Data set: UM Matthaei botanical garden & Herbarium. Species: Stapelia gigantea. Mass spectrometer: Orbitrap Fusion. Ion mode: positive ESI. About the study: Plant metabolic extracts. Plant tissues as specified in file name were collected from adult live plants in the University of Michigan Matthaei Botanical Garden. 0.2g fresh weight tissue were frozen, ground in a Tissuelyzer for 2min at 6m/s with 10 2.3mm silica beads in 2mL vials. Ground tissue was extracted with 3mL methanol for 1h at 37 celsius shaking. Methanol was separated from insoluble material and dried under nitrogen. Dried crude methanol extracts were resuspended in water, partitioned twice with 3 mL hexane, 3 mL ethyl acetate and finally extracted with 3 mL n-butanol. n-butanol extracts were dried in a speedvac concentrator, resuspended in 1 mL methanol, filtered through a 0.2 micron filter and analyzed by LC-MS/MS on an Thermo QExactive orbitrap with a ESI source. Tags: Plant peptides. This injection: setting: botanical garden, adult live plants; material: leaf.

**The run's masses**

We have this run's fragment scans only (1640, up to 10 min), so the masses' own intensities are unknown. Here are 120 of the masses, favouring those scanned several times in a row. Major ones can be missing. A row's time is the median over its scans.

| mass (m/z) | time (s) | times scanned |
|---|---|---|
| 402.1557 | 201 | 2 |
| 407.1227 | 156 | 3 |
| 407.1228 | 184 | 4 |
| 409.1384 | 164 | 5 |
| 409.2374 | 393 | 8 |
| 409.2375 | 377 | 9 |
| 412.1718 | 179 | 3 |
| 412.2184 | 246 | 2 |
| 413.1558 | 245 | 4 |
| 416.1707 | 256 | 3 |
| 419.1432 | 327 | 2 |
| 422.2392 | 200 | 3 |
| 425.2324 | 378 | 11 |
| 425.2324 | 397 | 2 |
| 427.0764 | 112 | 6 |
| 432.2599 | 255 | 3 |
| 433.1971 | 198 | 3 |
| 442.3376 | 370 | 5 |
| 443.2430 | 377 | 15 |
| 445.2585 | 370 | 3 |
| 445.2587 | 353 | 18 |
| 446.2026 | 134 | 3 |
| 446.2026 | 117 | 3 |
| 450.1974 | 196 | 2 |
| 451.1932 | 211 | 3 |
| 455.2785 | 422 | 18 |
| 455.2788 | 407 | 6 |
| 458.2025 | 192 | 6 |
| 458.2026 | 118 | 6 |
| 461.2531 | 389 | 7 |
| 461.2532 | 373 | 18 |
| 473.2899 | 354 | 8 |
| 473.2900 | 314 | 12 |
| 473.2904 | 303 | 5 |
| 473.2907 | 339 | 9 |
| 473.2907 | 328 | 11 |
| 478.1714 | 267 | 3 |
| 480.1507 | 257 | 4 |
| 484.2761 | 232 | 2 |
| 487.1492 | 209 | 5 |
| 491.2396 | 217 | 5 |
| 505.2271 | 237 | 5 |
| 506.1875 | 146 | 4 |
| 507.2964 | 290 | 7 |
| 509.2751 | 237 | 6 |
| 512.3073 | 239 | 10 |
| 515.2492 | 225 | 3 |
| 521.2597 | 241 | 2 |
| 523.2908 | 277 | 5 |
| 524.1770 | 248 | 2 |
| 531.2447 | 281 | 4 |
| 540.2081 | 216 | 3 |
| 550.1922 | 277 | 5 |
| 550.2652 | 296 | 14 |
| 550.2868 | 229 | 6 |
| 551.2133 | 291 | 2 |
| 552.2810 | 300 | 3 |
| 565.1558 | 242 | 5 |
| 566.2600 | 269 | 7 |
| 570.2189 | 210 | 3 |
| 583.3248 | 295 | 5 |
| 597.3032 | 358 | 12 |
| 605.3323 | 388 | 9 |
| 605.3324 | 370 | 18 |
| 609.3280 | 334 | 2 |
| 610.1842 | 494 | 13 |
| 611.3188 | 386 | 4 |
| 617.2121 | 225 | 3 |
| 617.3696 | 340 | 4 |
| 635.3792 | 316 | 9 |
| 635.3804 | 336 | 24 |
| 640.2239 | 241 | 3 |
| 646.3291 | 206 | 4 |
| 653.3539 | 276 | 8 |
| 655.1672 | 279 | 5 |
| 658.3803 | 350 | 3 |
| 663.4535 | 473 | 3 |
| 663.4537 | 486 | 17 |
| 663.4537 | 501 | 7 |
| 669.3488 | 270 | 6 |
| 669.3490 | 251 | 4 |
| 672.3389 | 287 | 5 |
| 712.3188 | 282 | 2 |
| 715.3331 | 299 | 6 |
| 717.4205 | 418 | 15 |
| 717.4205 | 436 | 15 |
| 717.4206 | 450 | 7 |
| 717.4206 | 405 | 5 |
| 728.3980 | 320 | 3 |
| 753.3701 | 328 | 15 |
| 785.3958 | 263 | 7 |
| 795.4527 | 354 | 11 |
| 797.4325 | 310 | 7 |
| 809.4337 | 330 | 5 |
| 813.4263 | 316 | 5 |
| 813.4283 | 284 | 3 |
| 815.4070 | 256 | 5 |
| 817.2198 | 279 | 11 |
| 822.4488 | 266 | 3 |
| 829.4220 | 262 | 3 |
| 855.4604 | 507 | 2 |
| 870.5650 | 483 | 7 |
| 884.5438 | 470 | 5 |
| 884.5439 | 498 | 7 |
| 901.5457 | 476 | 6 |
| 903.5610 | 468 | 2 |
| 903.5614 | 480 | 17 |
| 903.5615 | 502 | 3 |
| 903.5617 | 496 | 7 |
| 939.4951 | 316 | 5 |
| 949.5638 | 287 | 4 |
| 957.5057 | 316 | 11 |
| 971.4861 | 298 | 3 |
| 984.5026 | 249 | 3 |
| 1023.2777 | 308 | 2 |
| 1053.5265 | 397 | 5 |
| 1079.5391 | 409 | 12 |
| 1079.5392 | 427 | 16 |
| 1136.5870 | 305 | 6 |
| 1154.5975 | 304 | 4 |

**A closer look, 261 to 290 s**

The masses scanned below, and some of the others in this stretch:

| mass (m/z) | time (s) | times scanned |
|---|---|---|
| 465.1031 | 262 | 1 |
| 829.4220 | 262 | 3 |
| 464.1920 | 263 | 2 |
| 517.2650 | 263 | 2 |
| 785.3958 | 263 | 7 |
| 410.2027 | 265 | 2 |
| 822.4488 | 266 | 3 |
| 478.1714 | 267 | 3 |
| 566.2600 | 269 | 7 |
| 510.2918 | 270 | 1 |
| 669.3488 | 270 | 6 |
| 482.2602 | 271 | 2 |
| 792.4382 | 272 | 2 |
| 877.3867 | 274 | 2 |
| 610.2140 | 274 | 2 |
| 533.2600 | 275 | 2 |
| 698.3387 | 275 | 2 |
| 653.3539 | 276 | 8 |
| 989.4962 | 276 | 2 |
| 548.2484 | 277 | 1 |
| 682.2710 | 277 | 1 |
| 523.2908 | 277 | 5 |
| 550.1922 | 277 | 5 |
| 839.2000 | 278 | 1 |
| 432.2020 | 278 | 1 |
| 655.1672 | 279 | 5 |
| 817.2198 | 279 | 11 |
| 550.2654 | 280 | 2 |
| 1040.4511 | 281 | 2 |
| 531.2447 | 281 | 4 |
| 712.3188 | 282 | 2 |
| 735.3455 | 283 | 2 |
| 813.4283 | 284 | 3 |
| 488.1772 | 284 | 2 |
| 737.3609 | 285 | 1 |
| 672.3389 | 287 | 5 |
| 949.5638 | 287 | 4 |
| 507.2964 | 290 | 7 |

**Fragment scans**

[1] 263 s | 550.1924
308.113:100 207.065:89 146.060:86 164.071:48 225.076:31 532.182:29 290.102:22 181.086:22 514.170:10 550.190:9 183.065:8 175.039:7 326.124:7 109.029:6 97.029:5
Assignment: Ion formula C26H32NO12+; adduct and structure open.
Peaks:
97.029 C5H5O2+
109.029 C6H5O2+
146.060 C9H8NO+
164.071 C9H10NO2+
175.039 C10H7O3+
181.086 C10H13O3+
183.065 C9H11O4+
207.065 C11H11O4+
225.076 C11H13O5+
290.102 C15H16NO5+
308.113 C15H18NO6+
326.124 C15H20NO7+
514.170 C26H28NO10+
532.182 C26H30NO11+
550.190 C26H32NO12+ precursor

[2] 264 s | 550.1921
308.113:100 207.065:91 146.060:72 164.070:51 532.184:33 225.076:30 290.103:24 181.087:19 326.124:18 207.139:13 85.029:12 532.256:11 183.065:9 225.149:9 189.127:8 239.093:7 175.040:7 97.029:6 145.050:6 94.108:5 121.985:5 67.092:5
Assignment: Ion formula C26H32NO12+; adduct and structure open.
Peaks:
85.029 C4H5O2+
97.029 C5H5O2+
145.050 C6H9O4+
146.060 C9H8NO+
164.070 C9H10NO2+
175.040 C10H7O3+
181.087 C10H13O3+
183.065 C9H11O4+
189.127 C13H17O+
207.065 C11H11O4+
207.139 C13H19O2+
225.076 C11H13O5+
225.149 C13H21O3+
290.103 C15H16NO5+
308.113 C15H18NO6+
326.124 C15H20NO7+
532.184 C26H30NO11+

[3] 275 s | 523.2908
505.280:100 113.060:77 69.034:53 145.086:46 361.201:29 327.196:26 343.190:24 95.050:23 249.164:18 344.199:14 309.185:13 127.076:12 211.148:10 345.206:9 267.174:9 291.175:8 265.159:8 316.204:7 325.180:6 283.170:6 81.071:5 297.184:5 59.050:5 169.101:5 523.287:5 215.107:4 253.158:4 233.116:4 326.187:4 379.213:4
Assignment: Ion C28H43O9+, likely [M+H]+ of C28H42O9; structure open. Class: Steroids and steroid derivatives.
Peaks:
59.050 C3H7O+
69.034 C4H5O+
81.071 C6H9+
95.050 C6H7O+
113.060 C6H9O2+
127.076 C7H11O2+
145.086 C7H13O3+
169.101 C13H13+
211.148 C16H19+
215.107 C14H15O2+
233.116 C14H17O3+
249.164 C19H21+
253.158 C18H21O+
265.159 C19H21O+
267.174 C19H23O+
283.170 C19H23O2+
297.184 C20H25O2+
327.196 C21H27O3+
343.190 C21H27O4+
344.199 C21H28O4+•
345.206 C21H29O4+
361.201 C21H29O5+
379.213 C21H31O6+
505.280 C28H41O8+
523.287 C28H43O9+ precursor

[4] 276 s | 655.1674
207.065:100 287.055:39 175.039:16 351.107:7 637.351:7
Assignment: Ion C32H31O15+, likely [M+H]+ of C32H30O15; structure open. Class: Flavonoids.
Peaks:
175.039 C10H7O3+
207.065 C11H11O4+
287.055 C15H11O6+
351.107 C17H19O8+
Candidates for C32H30O15 [M+H]+, with the chance of each:
COc1cc(C=CC(=O)OCC2OC(Oc3cc(O)c4c(=O)cc(-c5ccc(O)c(O)c5)oc4c3)C(O)C(O)C2O)cc(OC)c1O (in silico) (0.14)
COc1cc(C=CC(=O)OC2C(CO)OC(Oc3cc4c(O)cc(=O)cc-4oc3-c3ccc(O)c(O)c3)C(O)C2O)cc(OC)c1O (0.05)
COc1cc(C=CC(=O)OCC2OC(Oc3cc4c(=O)cc(O)cc-4oc3-c3ccc(O)c(O)c3)C(O)C(O)C2O)cc(OC)c1O (in silico) (0.05)
COc1cc(C=CC(=O)OCC2OC(Oc3cc4oc(-c5ccc(O)cc5)cc(=O)c4c(O)c3O)C(O)C(O)C2O)cc(OC)c1O (in silico) (0.03)
not listed (0.73)

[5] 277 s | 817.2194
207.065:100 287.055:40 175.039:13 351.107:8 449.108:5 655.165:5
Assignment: [M+H]+ of C38H40O20; a weak lead is COc1cc(C=CC(=O)OCC2OC(Oc3cc(O)c4c(=O)c(OC5OC(CO)C(O)C(O)C5O)c(-c5ccc(O)cc5)oc4c3)C(O)C(O)C2O)cc(OC)c1O or something close to it.
Peaks:
175.039 C10H7O3+
207.065 C11H11O4+
287.055 C15H11O6+
351.107 C17H19O8+
449.108 C21H21O11+
655.165 C32H31O15+
Candidates for C38H40O20 [M+H]+, with the chance of each:
COc1cc(C=CC(=O)OCC2OC(Oc3cc(O)c4c(=O)c(OC5OC(CO)C(O)C(O)C5O)c(-c5ccc(O)cc5)oc4c3)C(O)C(O)C2O)cc(OC)c1O (0.24)
COc1cc(C=CC(=O)OCC2OC(Oc3ccc(-c4oc5cc(O)cc(O)c5c(=O)c4OC4OC(CO)C(O)C(O)C4O)cc3)C(O)C(O)C2O)cc(OC)c1O (0.13)
COc1cc(C=CC(=O)OC2C(COC3OC(CO)C(O)C(O)C3O)OC(Oc3cc4c(O)cc(=O)cc-4oc3-c3ccc(O)c(O)c3)C(O)C2O)cc(OC)c1O (0.10)
COc1cc(C=CC(=O)OCC2OC(Oc3c(-c4ccc(O)cc4)oc4cc(OC5OC(CO)C(O)C(O)C5O)cc(O)c4c3=O)C(O)C(O)C2O)cc(OC)c1O (0.09)
COc1cc(C=CC(=O)OC2C(Oc3c(-c4ccc(OC5OC(CO)C(O)C(O)C5O)cc4)oc4cc(O)cc(O)c4c3=O)OC(CO)C(O)C2O)cc(OC)c1O (0.05)
not listed (0.39)

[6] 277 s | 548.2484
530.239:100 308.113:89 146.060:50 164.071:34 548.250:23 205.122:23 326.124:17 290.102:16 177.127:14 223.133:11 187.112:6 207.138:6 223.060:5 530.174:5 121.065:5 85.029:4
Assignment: Tentative composition C28H38NO10+.
Peaks:
85.029 C4H5O2+
121.065 C8H9O+
146.060 C9H8NO+
164.071 C9H10NO2+
177.127 C12H17O+
187.112 C13H15O+
205.122 C13H17O2+
207.138 C13H19O2+
223.060 C11H11O5+
223.133 C13H19O3+
290.102 C15H16NO5+
308.113 C15H18NO6+
326.124 C15H20NO7+
530.239 C28H36NO9+
548.250 C28H38NO10+ precursor

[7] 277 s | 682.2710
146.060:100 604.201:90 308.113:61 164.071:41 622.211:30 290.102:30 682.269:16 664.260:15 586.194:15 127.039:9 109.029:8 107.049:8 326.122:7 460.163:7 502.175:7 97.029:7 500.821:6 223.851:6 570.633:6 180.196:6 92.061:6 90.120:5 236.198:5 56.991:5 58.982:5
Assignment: Ranked ion formulas (unconfirmed): C32H44NO15+, score 0.86. Assuming C32H44NO15+: fragment formulas: 664.260 C32H42NO14+, 622.211 C29H36NO14+, 604.201 C29H34NO13+, 586.194 C29H32NO12+, 502.175 C18H32NO15+, 460.163 C23H26NO9+, 308.113 C15H18NO6+, 290.102 C15H16NO5+, 164.071 C9H10NO2+, 146.060 C9H8NO+, 127.039 C6H7O3+, 109.029 C6H5O2+, 107.049 C7H7O+, 97.029 C5H5O2+. Losses from the precursor: H2O to 664.260.

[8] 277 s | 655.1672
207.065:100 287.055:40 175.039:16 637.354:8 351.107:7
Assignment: Ion C32H31O15+, likely [M+H]+ of C32H30O15; structure open.
Peaks:
175.039 C10H7O3+
207.065 C11H11O4+
287.055 C15H11O6+
351.107 C17H19O8+
Candidates for C32H30O15 [M+H]+, with the chance of each:
COc1cc(C=CC(=O)OCC2OC(Oc3cc(O)c4c(=O)cc(-c5ccc(O)c(O)c5)oc4c3)C(O)C(O)C2O)cc(OC)c1O (in silico) (0.14)
COc1cc(C=CC(=O)OC2C(CO)OC(Oc3cc4c(O)cc(=O)cc-4oc3-c3ccc(O)c(O)c3)C(O)C2O)cc(OC)c1O (0.05)
COc1cc(C=CC(=O)OCC2OC(Oc3cc4c(=O)cc(O)cc-4oc3-c3ccc(O)c(O)c3)C(O)C(O)C2O)cc(OC)c1O (in silico) (0.05)
COc1cc(C=CC(=O)OCC2OC(Oc3cc4oc(-c5ccc(O)cc5)cc(=O)c4c(O)c3O)C(O)C(O)C2O)cc(OC)c1O (in silico) (0.03)
not listed (0.73)

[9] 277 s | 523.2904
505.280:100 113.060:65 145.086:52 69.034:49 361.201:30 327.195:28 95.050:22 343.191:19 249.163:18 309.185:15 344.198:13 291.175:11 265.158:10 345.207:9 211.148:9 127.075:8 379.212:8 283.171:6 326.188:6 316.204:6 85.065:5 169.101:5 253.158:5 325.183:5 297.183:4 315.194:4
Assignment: Ion C28H43O9+, likely [M+H]+ of C28H42O9; structure open. Class: Steroids and steroid derivatives.
Peaks:
69.034 C4H5O+
85.065 C5H9O+
95.050 C6H7O+
113.060 C6H9O2+
127.075 C7H11O2+
145.086 C7H13O3+
169.101 C13H13+
211.148 C16H19+
249.163 C19H21+
265.158 C19H21O+
283.171 C19H23O2+
327.195 C21H27O3+
343.191 C21H27O4+
344.198 C21H28O4+•
345.207 C21H29O4+
361.201 C21H29O5+
379.212 C21H31O6+
505.280 C28H41O8+

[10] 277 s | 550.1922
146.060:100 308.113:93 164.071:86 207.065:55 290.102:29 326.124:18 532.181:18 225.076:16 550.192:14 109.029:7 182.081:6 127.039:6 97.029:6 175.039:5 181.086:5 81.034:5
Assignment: Ion formula C26H32NO12+; adduct and structure open.
Peaks:
81.034 C5H5O+
97.029 C5H5O2+
109.029 C6H5O2+
127.039 C6H7O3+
146.060 C9H8NO+
164.071 C9H10NO2+
175.039 C10H7O3+
181.086 C10H13O3+
182.081 C9H12NO3+
207.065 C11H11O4+
225.076 C11H13O5+
290.102 C15H16NO5+
308.113 C15H18NO6+
326.124 C15H20NO7+
532.181 C26H30NO11+
550.192 C26H32NO12+ precursor

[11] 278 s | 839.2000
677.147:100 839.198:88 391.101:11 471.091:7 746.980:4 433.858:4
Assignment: Elutes with scan 5, and the two masses fit one molecule, C38H40O20, as [M+H]+ there and [M+Na]+ here. So this ion is probably C38H40NaO20+.
Peaks:
677.147 C32H30NaO15+
839.198 C38H40NaO20+ precursor
Candidates for C38H40O20 [M+Na]+, with the chance of each:
COc1cc(C=CC(=O)OCC2OC(Oc3ccc(-c4oc5cc(O)cc(O)c5c(=O)c4OC4OC(CO)C(O)C(O)C4O)cc3)C(O)C(O)C2O)cc(OC)c1O (0.29)
COc1cc(C=CC(=O)OC2C(Oc3c(-c4ccc(OC5OC(CO)C(O)C(O)C5O)cc4)oc4cc(O)cc(O)c4c3=O)OC(CO)C(O)C2O)cc(OC)c1O (0.13)
COc1cc(C=CC(=O)OCC2OC(Oc3cc(O)c4c(=O)c(OC5OC(CO)C(O)C(O)C5O)c(-c5ccc(O)cc5)oc4c3)C(O)C(O)C2O)cc(OC)c1O (0.12)
COc1cc(C=CC(=O)OCC2OC(Oc3c(-c4ccc(O)cc4)oc4cc(OC5OC(CO)C(O)C(O)C5O)cc(O)c4c3=O)C(O)C(O)C2O)cc(OC)c1O (0.08)
not listed (0.38)

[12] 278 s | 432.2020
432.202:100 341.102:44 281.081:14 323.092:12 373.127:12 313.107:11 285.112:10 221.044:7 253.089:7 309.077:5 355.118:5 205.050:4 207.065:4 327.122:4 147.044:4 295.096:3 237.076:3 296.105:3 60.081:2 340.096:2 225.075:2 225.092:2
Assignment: Losses from the precursor: C3H9N to 373.127. Low-mass fragments fit 60.081 C3H10N+.

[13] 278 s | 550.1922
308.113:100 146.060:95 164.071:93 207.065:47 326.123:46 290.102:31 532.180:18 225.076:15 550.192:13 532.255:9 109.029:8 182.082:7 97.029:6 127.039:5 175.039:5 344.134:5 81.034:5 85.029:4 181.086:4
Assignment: Ion formula C26H32NO12+; adduct and structure open.
Peaks:
81.034 C5H5O+
85.029 C4H5O2+
97.029 C5H5O2+
109.029 C6H5O2+
127.039 C6H7O3+
146.060 C9H8NO+
164.071 C9H10NO2+
175.039 C10H7O3+
181.086 C10H13O3+
182.082 C9H12NO3+
207.065 C11H11O4+
225.076 C11H13O5+
290.102 C15H16NO5+
308.113 C15H18NO6+
326.123 C15H20NO7+
344.134 C15H22NO8+
532.180 C26H30NO11+
550.192 C26H32NO12+ precursor

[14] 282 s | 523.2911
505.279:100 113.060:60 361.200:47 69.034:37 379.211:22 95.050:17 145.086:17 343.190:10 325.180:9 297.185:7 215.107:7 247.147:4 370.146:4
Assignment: Ion C28H43O9+, likely [M+H]+ of C28H42O9; structure open. Class: Steroids and steroid derivatives.
Peaks:
69.034 C4H5O+
95.050 C6H7O+
113.060 C6H9O2+
145.086 C7H13O3+
215.107 C14H15O2+
247.147 C19H19+
297.185 C20H25O2+
343.190 C21H27O4+
361.200 C21H29O5+
379.211 C21H31O6+
505.279 C28H41O8+

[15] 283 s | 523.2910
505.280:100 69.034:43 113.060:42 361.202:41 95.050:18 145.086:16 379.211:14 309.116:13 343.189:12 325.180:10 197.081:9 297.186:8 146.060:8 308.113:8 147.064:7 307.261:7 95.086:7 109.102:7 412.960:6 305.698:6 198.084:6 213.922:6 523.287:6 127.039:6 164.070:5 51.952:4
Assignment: Ion C28H43O9+, likely [M+H]+ of C28H42O9; structure open. Class: Steroids and steroid derivatives.
Peaks:
69.034 C4H5O+
95.050 C6H7O+
95.086 C7H11+
109.102 C8H13+
113.060 C6H9O2+
127.039 C6H7O3+
145.086 C7H13O3+
197.081 C10H13O4+
297.186 C20H25O2+
343.189 C21H27O4+
361.202 C21H29O5+
379.211 C21H31O6+
505.280 C28H41O8+
523.287 C28H43O9+ precursor

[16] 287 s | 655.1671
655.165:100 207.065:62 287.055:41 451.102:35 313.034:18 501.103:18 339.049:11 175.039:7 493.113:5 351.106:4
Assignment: Ion formula C32H31O15+; adduct and structure open. Class: Flavonoids.
Peaks:
175.039 C10H7O3+
207.065 C11H11O4+
287.055 C15H11O6+
313.034 C16H9O7+
339.049 C18H11O7+
451.102 C24H19O9+
493.113 C26H21O10+
501.103 C24H21O12+
655.165 C32H31O15+ precursor

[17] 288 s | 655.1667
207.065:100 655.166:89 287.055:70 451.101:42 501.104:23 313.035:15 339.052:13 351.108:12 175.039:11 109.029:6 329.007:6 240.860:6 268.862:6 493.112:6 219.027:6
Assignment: Ion formula C32H31O15+; adduct and structure open. Class: Flavonoids.
Peaks:
109.029 C6H5O2+
175.039 C10H7O3+
207.065 C11H11O4+
287.055 C15H11O6+
313.035 C16H9O7+
339.052 C18H11O7+
351.108 C17H19O8+
451.101 C24H19O9+
493.112 C26H21O10+
501.104 C24H21O12+
655.166 C32H31O15+ precursor

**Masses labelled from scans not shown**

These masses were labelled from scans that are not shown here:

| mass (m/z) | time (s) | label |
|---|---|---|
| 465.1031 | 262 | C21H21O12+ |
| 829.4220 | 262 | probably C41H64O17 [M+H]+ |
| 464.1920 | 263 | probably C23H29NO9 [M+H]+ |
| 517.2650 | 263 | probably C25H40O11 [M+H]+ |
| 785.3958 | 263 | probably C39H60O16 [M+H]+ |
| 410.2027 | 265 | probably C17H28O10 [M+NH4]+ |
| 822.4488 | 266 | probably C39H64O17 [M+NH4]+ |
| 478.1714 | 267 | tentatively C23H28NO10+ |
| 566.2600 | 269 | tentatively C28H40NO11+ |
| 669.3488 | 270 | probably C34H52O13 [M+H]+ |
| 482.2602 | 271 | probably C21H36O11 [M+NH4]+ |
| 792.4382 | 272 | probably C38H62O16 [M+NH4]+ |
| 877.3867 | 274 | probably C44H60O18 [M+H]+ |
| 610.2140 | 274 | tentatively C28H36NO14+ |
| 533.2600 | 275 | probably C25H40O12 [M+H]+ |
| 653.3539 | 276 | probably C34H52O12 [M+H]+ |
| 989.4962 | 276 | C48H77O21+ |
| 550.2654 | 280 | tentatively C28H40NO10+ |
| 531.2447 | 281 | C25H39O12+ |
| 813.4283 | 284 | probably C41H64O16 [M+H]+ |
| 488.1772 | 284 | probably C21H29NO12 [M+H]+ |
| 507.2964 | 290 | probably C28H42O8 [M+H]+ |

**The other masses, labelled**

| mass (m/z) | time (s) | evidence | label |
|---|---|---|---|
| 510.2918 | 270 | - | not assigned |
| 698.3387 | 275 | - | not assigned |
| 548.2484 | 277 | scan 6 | tentatively C28H38NO10+ |
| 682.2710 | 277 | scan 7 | not assigned |
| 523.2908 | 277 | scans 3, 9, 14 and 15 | probably C28H42O9 [M+H]+ |
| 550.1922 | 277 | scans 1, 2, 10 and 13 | C26H32NO12+ |
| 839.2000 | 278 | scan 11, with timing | probably [M+Na]+ of the molecule that gives 817.2198 (C38H40O20) |
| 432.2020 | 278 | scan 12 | not assigned |
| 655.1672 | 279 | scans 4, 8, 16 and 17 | probably C32H30O15 [M+H]+ |
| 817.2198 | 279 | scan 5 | tentatively COc1cc(C=CC(=O)OCC2OC(Oc3cc(O)c4c(=O)c(OC5OC(CO)C(O)C(O)C5O)c(-c5ccc(O)cc5)oc4c3)C(O)C(O)C2O)cc(OC)c1O or an isomer, C38H40O20 [M+H]+ |
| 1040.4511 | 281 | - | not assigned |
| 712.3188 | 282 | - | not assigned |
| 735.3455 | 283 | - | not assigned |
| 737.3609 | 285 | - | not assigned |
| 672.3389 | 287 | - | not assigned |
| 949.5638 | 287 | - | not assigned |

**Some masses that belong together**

- At 279 s, 2 masses probably come from one molecule, tentatively COc1cc(C=CC(=O)OCC2OC(Oc3cc(O)c4c(=O)c(OC5OC(CO)C(O)C(O)C5O)c(-c5ccc(O)cc5)oc4c3)C(O)C(O)C2O)cc(OC)c1O or an isomer (C38H40O20): 817.2198 [M+H]+ and 839.2000 [M+Na]+.